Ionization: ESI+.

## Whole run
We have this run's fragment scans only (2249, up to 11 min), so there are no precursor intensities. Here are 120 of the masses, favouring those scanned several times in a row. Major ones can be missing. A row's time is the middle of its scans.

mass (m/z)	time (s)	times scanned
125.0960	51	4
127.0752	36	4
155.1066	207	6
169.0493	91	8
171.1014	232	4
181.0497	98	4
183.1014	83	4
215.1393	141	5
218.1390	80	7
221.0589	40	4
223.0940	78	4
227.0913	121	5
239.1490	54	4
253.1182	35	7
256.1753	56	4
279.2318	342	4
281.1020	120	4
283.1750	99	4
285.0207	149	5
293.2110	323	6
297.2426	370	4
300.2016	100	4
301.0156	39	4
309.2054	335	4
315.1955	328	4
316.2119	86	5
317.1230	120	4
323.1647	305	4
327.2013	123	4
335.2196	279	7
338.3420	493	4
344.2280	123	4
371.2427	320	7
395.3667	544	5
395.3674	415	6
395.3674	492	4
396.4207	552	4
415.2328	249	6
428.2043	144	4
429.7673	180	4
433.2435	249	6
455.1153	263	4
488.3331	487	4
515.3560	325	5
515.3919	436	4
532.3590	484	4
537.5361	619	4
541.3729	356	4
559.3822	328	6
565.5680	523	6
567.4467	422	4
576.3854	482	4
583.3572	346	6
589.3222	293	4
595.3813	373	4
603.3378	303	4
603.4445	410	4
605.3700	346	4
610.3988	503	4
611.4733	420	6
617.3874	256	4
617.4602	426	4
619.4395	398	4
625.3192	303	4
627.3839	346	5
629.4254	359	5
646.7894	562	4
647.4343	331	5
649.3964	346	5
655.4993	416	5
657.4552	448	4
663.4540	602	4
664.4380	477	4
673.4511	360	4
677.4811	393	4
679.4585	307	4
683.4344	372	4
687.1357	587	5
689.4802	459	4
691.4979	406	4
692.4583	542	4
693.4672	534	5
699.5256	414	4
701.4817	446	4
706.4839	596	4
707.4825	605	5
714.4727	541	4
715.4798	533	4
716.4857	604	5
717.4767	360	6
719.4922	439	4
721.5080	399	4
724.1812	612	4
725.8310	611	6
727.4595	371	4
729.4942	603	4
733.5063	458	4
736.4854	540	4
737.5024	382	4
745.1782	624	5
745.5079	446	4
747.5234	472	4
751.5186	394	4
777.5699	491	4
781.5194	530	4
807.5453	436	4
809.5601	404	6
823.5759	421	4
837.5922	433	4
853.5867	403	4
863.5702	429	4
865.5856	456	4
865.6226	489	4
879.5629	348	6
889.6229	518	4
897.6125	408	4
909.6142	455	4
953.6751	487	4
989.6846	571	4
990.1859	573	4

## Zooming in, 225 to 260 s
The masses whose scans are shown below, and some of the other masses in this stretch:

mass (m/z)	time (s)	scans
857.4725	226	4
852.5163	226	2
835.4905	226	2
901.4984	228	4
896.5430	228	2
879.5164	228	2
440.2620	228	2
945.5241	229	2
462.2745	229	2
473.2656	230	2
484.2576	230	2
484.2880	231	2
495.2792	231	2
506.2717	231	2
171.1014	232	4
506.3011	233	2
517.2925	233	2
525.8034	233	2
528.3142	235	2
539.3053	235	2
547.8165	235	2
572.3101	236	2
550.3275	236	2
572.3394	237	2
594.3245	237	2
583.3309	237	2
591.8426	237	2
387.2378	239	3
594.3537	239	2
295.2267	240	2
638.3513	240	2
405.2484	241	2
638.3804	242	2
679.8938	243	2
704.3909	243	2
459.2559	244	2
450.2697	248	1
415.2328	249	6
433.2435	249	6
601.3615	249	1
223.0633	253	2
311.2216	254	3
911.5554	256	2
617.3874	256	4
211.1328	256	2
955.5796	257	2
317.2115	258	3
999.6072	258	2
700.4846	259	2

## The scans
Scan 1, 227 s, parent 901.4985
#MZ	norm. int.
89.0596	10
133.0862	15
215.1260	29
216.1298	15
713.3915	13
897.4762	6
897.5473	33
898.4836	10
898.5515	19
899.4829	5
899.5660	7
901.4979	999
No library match. Formula: undetermined. Fragments with one fitting formula: 89.0596 C4H9O2+. Often a marker: 89.0596 (polyethylene glycol unit); isomers are possible.

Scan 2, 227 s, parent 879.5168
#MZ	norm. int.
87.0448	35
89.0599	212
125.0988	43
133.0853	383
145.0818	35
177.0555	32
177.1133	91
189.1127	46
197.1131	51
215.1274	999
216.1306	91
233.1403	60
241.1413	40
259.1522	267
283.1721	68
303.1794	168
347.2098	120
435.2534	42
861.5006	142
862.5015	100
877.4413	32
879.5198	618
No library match. Formula: undetermined. Fragments with one fitting formula: 89.0599 C4H9O2+. Often a marker: 89.0599 (polyethylene glycol unit); isomers are possible.

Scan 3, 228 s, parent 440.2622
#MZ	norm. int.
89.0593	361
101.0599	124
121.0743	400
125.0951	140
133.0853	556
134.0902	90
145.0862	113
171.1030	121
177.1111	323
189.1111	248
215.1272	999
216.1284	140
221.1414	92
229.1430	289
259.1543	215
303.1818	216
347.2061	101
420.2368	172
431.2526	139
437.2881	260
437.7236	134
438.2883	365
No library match. Formula: undetermined. Fragments with one fitting formula: 145.0862 C7H13O3+, 101.0599 C5H9O2+, 89.0593 C4H9O2+. Often a marker: 89.0593 (polyethylene glycol unit); isomers are possible.

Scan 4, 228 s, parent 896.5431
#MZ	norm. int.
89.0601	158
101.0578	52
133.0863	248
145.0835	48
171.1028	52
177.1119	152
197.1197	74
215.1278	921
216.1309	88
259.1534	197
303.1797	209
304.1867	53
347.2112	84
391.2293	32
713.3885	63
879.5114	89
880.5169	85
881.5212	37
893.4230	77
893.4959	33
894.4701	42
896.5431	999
Ion formula probably C40H82NO20+. (p = 0.61).
Chance of each structure for C40H78O20 [M+NH4]+:
O=C(O)CCCCCCCC(=O)OCCOCCOCCOCCOCCOCCOCCOCCOCCOCCOCCOCCOCCOCCOCC(O)CO (in silico) 0.20
something else 0.80
Fragment ions:
896.5431 = C40H82NO20+ precursor
303.1797 = C15H27O6+
259.1534 = C13H23O5+
215.1278 = C11H19O4+
89.0601 = C4H9O2+

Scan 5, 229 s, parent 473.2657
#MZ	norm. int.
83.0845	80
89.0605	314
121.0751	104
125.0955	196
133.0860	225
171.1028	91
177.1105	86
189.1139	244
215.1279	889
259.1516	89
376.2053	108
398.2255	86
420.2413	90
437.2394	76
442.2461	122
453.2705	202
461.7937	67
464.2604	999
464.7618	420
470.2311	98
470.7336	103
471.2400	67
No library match. Formula: undetermined. Fragments with one fitting formula: 125.0955 C8H13O+.

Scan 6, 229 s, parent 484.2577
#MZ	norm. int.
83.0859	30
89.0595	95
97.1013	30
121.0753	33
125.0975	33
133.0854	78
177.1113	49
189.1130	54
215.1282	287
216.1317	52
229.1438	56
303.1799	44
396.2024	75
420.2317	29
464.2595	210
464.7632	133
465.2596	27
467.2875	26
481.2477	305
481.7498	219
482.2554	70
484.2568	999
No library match. Formula: undetermined. Fragments with one fitting formula: 97.1013 C7H13+, 89.0595 C4H9O2+. Often a marker: 89.0595 (polyethylene glycol unit); isomers are possible.

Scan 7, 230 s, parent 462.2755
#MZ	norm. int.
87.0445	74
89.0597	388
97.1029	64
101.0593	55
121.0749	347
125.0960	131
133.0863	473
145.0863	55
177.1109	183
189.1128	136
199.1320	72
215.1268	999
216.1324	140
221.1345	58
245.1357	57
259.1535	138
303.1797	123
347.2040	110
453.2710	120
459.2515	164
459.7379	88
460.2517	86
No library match. Formula: undetermined. Fragments with one fitting formula: 125.0960 C8H13O+, 101.0593 C5H9O2+, 89.0597 C4H9O2+. Often a marker: 89.0597 (polyethylene glycol unit); isomers are possible.

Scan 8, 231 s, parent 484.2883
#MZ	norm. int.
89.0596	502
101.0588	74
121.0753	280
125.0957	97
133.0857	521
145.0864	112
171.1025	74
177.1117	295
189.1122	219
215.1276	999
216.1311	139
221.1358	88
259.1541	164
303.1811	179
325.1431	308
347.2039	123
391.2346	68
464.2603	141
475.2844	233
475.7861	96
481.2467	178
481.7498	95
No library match. Formula: undetermined. Fragments with one fitting formula: 125.0957 C8H13O+, 89.0596 C4H9O2+. Often a marker: 89.0596 (polyethylene glycol unit); isomers are possible.

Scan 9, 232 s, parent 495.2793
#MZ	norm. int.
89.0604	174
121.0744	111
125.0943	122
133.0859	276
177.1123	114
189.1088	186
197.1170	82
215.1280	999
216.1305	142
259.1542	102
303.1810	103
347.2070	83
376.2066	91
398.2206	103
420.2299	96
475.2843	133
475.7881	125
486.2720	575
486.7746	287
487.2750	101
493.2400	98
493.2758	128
Ion formula probably C23H43O11+. This scan alone may not settle the call. Some main peaks are unassigned, so the spectrum may be mixed.

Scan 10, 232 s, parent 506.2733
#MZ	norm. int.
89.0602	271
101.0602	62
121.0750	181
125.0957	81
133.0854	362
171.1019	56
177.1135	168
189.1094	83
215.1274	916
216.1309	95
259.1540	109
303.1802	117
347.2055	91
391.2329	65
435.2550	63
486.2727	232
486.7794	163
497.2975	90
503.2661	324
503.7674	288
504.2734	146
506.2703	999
Ion formula probably C25H41NNaO8+. This ion alone may not settle the call. (p = 0.73).
Fragment ions:
506.2703 = C25H41NNaO8+ precursor
391.2329 = C19H35O8+
347.2055 = C17H31O7+
303.1802 = C15H27O6+
259.1540 = C13H23O5+
215.1274 = C11H19O4+
171.1019 = C9H15O3+
125.0957 = C8H13O+
101.0602 = C5H9O2+
89.0602 = C4H9O2+

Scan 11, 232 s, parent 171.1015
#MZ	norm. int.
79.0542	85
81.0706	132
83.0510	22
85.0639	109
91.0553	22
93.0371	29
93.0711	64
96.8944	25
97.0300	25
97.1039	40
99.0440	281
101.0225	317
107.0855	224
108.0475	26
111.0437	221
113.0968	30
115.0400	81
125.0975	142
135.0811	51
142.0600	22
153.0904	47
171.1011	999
C9H15O3+; most likely C9H14O3 as [M+H]+. No structure assigned. This scan alone may not settle the call. (p = 0.78).
Fragment ions:
171.1011 = C9H15O3+ precursor
153.0904 = C9H13O2+
135.0811 = C9H11O+
113.0968 = C7H13O+
111.0437 = C6H7O2+
107.0855 = C8H11+
101.0225 = C4H5O3+
99.0440 = C5H7O2+
85.0639 = C5H9O+
81.0706 = C6H9+
79.0542 = C6H7+

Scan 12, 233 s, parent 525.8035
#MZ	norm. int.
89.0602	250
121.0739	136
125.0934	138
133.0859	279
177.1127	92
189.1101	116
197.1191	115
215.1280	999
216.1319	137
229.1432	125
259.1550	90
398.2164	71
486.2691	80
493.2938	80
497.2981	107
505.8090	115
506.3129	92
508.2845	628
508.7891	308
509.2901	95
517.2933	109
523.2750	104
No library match. Formula: undetermined.

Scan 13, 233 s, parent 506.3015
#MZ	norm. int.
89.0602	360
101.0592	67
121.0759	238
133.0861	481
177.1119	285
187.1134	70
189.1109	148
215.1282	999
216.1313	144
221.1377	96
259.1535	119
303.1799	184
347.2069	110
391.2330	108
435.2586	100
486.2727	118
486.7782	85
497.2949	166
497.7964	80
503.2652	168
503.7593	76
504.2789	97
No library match. Formula: undetermined. Fragments with one fitting formula: 121.0759 C7H9N2+, 101.0592 C5H9O2+.

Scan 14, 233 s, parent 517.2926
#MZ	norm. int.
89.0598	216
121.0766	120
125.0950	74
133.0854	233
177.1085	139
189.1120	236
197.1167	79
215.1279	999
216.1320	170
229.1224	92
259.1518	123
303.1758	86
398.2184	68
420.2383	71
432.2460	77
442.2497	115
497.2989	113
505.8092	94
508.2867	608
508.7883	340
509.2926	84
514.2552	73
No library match. Formula: undetermined. Fragments with one fitting formula: 89.0598 C4H9O2+. Often a marker: 89.0598 (polyethylene glycol unit); isomers are possible.

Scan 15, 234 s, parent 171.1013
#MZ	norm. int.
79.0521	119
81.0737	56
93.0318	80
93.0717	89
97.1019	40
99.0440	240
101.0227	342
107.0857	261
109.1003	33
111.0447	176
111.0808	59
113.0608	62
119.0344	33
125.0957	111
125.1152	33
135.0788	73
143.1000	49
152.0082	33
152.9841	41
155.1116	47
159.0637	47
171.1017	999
C9H15O3+; most likely C9H14O3 as [M+H]+. No structure assigned. This scan alone may not settle the call. (p = 0.82).
Chance of each structure for C9H14O3 [M+H]+:
4-methoxy-2-propyl-2,3-dihydropyran-6-one, CCCC1CC(OC)=CC(=O)O1 0.10
something else 0.90
Fragment ions:
171.1017 = C9H15O3+ precursor
125.0957 = C8H13O+
111.0808 = C7H11O+
111.0447 = C6H7O2+
109.1003 = C8H13+
107.0857 = C8H11+
101.0227 = C4H5O3+
99.0440 = C5H7O2+
97.1019 = C7H13+

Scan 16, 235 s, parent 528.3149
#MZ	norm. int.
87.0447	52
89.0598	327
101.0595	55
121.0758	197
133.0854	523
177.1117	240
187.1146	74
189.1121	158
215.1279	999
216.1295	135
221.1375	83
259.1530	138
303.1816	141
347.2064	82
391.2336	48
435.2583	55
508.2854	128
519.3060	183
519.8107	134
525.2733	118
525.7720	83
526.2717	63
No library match. Formula: undetermined. Fragments with one fitting formula: 121.0758 C7H9N2+, 101.0595 C5H9O2+, 89.0598 C4H9O2+. Often a marker: 89.0598 (polyethylene glycol unit); isomers are possible.

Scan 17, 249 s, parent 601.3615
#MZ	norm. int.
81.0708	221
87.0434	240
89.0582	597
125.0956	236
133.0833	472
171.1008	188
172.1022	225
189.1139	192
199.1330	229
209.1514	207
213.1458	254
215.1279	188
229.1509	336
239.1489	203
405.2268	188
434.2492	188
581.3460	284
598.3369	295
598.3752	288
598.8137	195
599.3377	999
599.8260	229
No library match. Formula: undetermined. Fragments with one fitting formula: 125.0956 C8H13O+.

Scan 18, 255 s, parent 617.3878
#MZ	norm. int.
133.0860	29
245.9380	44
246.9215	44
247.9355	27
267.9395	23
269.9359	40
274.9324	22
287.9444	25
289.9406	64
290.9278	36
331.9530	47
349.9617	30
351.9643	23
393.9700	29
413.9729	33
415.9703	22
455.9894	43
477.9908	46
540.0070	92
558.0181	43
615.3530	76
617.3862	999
Ion formula probably C30H58NaO11+. This scan alone may not settle the call.

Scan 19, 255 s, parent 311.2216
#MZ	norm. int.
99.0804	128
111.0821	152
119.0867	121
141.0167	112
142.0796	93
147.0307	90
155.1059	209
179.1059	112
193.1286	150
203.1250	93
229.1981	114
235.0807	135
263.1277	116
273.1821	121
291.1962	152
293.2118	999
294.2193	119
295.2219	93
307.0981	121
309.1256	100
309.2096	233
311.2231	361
C18H31O4+; most likely C18H30O4 as [M+H]+. No structure assigned.

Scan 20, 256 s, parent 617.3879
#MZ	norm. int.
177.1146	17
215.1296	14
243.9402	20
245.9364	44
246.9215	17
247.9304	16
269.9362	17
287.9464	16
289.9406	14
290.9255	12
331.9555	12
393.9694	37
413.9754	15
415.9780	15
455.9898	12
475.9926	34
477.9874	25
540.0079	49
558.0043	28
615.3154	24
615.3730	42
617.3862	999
Ion formula probably C30H58NaO11+. This scan alone may not settle the call.

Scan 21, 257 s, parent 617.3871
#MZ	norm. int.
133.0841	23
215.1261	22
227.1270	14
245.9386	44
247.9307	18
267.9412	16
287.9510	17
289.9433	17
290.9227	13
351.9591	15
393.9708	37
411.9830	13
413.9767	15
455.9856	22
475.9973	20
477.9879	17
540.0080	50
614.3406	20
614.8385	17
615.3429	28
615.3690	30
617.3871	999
Ion formula probably C30H58NaO11+. This scan alone may not settle the call.

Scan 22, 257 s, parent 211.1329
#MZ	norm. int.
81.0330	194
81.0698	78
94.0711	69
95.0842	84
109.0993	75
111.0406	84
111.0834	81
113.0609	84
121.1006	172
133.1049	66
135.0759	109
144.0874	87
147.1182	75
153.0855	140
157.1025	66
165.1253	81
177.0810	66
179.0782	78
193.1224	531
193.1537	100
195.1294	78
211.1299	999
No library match. Ranked ion formulas (unconfirmed): C12H19O3+ 0.83. Top candidate: [M+H]+ of C12H18O3. If C12H19O3+: assigned product ions: 193.1224 C12H17O2+, 121.1006 C9H13+, 81.0698 C6H9+, 81.0330 C5H5O+. Neutral losses: H2O to 193.1224.

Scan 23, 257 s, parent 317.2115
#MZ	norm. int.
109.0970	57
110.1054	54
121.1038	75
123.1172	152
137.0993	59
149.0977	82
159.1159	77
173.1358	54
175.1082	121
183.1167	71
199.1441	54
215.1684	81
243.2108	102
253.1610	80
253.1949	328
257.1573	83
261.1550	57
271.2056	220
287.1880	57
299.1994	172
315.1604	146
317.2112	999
C20H29O3+; most likely C20H28O3 as [M+H]+. No structure assigned.

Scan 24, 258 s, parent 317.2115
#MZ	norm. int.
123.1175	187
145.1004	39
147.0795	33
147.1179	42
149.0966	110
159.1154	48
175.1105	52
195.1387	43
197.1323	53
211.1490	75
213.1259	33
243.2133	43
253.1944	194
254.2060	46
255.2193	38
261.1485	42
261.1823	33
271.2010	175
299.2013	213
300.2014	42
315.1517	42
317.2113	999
C20H29O3+; most likely C20H28O3 as [M+H]+. No structure assigned.

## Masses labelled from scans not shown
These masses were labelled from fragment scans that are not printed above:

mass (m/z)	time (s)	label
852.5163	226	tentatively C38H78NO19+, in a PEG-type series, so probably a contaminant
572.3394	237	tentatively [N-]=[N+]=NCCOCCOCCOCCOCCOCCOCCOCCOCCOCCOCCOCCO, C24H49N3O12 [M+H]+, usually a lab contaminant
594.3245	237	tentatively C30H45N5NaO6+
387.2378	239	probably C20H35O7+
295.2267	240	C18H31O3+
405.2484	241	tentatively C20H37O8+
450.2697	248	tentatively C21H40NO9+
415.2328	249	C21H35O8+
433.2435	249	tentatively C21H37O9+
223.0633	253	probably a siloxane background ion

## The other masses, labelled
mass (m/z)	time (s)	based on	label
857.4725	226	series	probably an ethoxylated polymer, in a series with steps of C2H4O
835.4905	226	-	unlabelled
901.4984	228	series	probably an ethoxylated polymer, in a series with steps of C2H4O
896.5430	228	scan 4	tentatively C40H82NO20+, in a PEG-type series, so probably a contaminant
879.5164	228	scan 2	unlabelled
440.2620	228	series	probably an ethoxylated polymer, in a series with steps of C2H4O
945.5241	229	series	probably an ethoxylated polymer, in a series with steps of C2H4O
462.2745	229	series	probably an ethoxylated polymer, in a series with steps of C2H4O
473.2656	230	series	probably an ethoxylated polymer, in a series with steps of C2H4O
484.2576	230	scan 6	unlabelled
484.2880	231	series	probably an ethoxylated polymer, in a series with steps of C2H4O
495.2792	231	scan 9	tentatively C23H43O11+ (the spectrum may be mixed), in a PEG-type series, so probably a contaminant
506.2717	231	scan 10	tentatively C25H41NNaO8+, in a PEG-type series, so probably a contaminant
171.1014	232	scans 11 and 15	probably C9H14O3 [M+H]+
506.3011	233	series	probably an ethoxylated polymer, in a series with steps of C2H4O
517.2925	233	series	probably an ethoxylated polymer, in a series with steps of C2H4O
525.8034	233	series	probably an ethoxylated polymer, in a series with steps of C2H4O
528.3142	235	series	probably an ethoxylated polymer, in a series with steps of C2H4O
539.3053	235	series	probably an ethoxylated polymer, in a series with steps of C2H4O
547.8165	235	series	probably an ethoxylated polymer, in a series with steps of C2H4O
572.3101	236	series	probably an ethoxylated polymer, in a series with steps of C2H4O
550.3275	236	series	probably an ethoxylated polymer, in a series with steps of C2H4O
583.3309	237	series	probably an ethoxylated polymer, in a series with steps of C2H4O
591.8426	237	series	probably an ethoxylated polymer, in a series with steps of C2H4O
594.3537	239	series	probably an ethoxylated polymer, in a series with steps of C2H4O
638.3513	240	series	probably an ethoxylated polymer, in a series with steps of C2H4O
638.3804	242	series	probably an ethoxylated polymer, in a series with steps of C2H4O
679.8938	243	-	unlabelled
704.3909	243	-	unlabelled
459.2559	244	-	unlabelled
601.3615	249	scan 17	unlabelled
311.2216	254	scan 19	probably C18H30O4 [M+H]+
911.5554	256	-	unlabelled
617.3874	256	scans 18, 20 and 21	tentatively C30H58NaO11+
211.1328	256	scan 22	unlabelled
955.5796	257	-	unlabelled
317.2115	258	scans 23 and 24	probably C20H28O3 [M+H]+
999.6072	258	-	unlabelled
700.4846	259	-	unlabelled